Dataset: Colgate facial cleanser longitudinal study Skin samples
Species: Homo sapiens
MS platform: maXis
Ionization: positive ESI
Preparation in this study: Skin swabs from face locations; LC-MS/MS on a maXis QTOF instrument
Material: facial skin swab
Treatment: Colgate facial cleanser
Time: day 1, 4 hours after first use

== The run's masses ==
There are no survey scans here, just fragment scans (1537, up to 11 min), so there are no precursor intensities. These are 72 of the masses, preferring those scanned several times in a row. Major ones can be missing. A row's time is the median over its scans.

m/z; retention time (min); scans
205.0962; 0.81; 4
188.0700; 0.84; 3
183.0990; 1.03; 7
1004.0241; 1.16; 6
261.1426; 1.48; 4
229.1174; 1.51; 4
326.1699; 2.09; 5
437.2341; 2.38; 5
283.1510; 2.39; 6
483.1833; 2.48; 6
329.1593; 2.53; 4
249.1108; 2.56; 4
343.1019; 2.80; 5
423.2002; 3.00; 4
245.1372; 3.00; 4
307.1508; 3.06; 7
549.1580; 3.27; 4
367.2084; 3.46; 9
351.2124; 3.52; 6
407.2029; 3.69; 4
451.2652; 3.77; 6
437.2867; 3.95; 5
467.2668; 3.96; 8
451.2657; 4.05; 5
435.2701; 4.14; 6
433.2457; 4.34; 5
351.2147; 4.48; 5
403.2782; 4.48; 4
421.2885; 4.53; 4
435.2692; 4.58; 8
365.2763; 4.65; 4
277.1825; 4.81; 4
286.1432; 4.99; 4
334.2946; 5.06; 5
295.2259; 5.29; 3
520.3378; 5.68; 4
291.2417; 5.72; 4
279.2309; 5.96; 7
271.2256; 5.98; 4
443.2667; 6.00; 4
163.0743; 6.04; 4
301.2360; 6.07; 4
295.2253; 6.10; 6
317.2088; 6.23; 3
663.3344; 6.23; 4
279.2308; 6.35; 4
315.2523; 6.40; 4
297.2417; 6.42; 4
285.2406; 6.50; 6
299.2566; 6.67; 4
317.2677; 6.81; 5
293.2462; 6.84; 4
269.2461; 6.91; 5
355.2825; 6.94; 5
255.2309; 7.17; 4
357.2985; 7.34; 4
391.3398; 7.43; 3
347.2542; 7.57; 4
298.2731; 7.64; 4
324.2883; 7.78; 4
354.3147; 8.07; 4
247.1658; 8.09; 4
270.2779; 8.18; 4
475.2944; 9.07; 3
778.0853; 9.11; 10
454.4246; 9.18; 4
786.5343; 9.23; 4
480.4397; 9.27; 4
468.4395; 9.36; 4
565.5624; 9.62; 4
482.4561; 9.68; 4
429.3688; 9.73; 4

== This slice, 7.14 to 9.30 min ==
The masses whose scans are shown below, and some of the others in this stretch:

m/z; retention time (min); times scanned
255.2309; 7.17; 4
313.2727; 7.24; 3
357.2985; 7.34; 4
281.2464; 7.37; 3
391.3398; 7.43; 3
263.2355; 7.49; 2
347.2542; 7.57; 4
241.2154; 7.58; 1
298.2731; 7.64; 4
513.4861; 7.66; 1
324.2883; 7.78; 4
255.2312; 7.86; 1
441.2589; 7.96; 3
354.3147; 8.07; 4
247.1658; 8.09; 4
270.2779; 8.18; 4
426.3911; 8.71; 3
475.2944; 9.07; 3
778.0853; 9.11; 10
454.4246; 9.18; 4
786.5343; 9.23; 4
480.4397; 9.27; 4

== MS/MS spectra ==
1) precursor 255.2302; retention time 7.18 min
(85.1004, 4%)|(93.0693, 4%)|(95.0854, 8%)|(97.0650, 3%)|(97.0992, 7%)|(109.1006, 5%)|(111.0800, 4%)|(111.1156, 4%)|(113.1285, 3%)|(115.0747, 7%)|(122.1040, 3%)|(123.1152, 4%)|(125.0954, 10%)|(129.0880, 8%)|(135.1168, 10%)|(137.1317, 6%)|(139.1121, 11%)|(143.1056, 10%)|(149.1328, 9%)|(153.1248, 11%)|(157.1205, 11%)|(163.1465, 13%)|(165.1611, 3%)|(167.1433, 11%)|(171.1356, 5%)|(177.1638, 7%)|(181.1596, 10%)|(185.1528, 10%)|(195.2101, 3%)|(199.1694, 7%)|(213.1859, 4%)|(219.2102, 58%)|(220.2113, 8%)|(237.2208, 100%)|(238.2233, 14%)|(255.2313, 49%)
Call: Ion formula C16H31O2+; adduct and structure open.
Annotated peaks: 85.1004 = C6H13+ | 93.0693 = C7H9+ | 95.0854 = C7H11+ | 109.1006 = C8H13+ | 111.0800 = C7H11O+ | 115.0747 = C6H11O2+ | 125.0954 = C8H13O+ | 135.1168 = C10H15+ | 137.1317 = C10H17+ | 139.1121 = C9H15O+ | 143.1056 = C8H15O2+ | 167.1433 = C11H19O+ loss of C5H12O | 177.1638 = C13H21+ | 181.1596 = C12H21O+ loss of C4H10O | 185.1528 = C11H21O2+ loss of C5H10 | 199.1694 = C12H23O2+ loss of C4H8 | 213.1859 = C13H25O2+ loss of C3H6 | 219.2102 = C16H27+ loss of 2 H2O | 237.2208 = C16H29O+ loss of H2O | 255.2313 = precursor

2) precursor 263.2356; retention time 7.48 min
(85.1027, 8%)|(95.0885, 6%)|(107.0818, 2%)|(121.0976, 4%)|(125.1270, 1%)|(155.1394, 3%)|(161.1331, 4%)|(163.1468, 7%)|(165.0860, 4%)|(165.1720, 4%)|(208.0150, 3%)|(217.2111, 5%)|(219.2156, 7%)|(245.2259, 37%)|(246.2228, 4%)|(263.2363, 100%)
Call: Ion formula C18H31O+; adduct and structure open.
Annotated peaks: 161.1331 = C12H17+ | 163.1468 = C12H19+ | 245.2259 = C18H29+ loss of H2O | 263.2363 = precursor

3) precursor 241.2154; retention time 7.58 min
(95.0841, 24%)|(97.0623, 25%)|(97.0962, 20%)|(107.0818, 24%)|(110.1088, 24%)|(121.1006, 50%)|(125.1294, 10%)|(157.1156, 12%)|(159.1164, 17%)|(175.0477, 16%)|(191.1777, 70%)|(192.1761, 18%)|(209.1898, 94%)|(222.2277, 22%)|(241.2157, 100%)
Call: Ion C15H29O2+, likely [M+H]+ of C15H28O2; structure open.
Annotated peaks: 95.0841 = C7H11+ | 121.1006 = C9H13+ | 191.1777 = C14H23+ | 209.1898 = C14H25O+ loss of CH4O | 241.2157 = precursor

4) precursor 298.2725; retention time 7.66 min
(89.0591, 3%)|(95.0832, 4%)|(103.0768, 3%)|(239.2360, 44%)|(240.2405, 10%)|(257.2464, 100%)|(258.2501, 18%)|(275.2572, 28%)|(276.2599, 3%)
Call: Ion formula C18H36NO2+; adduct and structure open.
Annotated peaks: 239.2360 = C16H31O+ loss of C2H5NO | 257.2464 = C16H33O2+ loss of C2H3N

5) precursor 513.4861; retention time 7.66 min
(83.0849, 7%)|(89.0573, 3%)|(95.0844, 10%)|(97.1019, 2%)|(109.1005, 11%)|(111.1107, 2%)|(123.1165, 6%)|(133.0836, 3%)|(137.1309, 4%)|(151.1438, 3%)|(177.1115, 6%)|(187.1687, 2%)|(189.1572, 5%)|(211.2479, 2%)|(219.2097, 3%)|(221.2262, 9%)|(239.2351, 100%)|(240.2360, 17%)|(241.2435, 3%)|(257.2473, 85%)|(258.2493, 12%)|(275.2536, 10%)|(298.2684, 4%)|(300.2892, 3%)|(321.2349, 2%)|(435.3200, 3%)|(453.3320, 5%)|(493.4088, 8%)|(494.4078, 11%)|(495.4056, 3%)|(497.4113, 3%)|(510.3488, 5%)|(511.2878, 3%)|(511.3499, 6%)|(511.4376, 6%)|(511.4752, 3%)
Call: Ion formula C32H65O4+; adduct and structure open.
Annotated peaks: 83.0849 = C6H11+ | 95.0844 = C7H11+ | 109.1005 = C8H13+ | 123.1165 = C9H15+ | 221.2262 = C16H29+ | 239.2351 = C16H31O+ | 257.2473 = C16H33O2+

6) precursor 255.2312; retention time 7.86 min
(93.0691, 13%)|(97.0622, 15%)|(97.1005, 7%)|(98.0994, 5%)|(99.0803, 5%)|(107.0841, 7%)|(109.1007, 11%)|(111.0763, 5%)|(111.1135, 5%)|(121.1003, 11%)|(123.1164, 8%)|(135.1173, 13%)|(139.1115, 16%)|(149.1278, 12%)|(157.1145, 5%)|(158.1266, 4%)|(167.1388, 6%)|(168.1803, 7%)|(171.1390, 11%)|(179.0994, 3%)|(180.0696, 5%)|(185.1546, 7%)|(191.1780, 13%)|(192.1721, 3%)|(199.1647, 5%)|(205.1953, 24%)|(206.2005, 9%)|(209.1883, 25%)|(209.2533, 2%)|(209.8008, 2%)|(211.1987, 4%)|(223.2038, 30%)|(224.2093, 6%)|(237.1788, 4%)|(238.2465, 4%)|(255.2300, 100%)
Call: Ion formula C16H31O2+; adduct and structure open.
Annotated peaks: 93.0691 = C7H9+ | 97.1005 = C7H13+ | 99.0803 = C6H11O+ | 107.0841 = C8H11+ | 109.1007 = C8H13+ | 121.1003 = C9H13+ | 123.1164 = C9H15+ | 135.1173 = C10H15+ | 139.1115 = C9H15O+ | 171.1390 = C10H19O2+ loss of C6H12 | 185.1546 = C11H21O2+ loss of C5H10 | 191.1780 = C14H23+ | 205.1953 = C15H25+ | 209.1883 = C14H25O+ loss of C2H6O | 223.2038 = C15H27O+ loss of CH4O | 255.2300 = precursor

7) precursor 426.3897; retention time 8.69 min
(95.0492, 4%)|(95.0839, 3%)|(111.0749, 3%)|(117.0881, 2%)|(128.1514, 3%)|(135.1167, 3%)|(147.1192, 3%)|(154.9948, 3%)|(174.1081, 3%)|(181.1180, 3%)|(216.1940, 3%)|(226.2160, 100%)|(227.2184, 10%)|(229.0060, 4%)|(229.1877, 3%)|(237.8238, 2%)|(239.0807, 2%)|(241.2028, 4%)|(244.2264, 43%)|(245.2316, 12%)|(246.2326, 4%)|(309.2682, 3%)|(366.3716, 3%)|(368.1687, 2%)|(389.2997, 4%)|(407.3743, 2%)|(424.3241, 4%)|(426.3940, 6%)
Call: Ion C26H52NO3+, likely [M+H]+ of C26H51NO3; structure open. Class: Fatty Acyls.
Annotated peaks: 95.0492 = C6H7O+ | 226.2160 = C14H28NO+ | 244.2264 = C14H30NO2+ | 426.3940 = precursor
Chance of each structure for C26H51NO3 [M+H]+: 2-(dodecanoylamino)ethyl dodecanoate, CCCCCCCCCCCC(=O)NCCOC(=O)CCCCCCCCCCC: 0.14 | CCCCCCCCCCCC(=O)N(CCO)C(=O)CCCCCCCCCCC (in silico): 0.08 | none of these: 0.78

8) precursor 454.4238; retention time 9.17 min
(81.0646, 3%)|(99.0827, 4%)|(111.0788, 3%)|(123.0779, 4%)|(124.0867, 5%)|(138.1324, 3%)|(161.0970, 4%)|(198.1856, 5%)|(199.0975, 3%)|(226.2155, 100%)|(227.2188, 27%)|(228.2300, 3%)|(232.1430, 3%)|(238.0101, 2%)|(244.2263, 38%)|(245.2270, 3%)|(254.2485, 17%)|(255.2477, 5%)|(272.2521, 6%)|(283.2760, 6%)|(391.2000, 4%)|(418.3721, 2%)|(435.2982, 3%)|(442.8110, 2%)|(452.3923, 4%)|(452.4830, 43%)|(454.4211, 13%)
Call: Ion C28H56NO3+, likely [M+H]+ of C28H55NO3; structure open. Class: Fatty Acyls.
Annotated peaks: 198.1856 = C12H24NO+ | 226.2155 = C14H28NO+ | 244.2263 = C14H30NO2+ | 254.2485 = C16H32NO+ | 454.4211 = precursor
Chance of each structure for C28H55NO3 [M+H]+: CCCCCCCCCCCCCC(=O)OCCNC(=O)CCCCCCCCCCC (in silico): 0.16 | N-dodecanoyl-N-(2-hydroxyethyl)tetradecanamide, CCCCCCCCCCCCCC(=O)N(CCO)C(=O)CCCCCCCCCCC: 0.04 | none of these: 0.80

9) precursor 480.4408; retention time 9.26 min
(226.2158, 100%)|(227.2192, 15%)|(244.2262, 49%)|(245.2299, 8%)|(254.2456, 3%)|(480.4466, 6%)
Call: Ion formula C30H58NO3+; adduct and structure open.
Annotated peaks: 226.2158 = C14H28NO+ | 244.2262 = C14H30NO2+

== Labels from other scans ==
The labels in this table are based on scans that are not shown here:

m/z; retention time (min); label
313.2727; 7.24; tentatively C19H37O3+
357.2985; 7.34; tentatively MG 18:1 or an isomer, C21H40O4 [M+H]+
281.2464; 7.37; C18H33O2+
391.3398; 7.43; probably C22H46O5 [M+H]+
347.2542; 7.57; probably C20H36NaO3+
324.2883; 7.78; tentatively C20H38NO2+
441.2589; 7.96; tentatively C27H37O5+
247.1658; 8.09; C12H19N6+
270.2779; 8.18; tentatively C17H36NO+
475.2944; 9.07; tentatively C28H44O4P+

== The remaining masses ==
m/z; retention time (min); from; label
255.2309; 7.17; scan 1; C16H31O2+
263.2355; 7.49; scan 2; C18H31O+
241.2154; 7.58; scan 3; probably C15H28O2 [M+H]+
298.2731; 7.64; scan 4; C18H36NO2+
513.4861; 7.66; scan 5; C32H65O4+
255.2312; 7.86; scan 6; C16H31O2+
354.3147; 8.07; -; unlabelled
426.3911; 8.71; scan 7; probably C26H51NO3 [M+H]+
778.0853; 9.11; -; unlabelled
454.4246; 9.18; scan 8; probably C28H55NO3 [M+H]+
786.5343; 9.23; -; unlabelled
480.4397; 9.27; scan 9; C30H58NO3+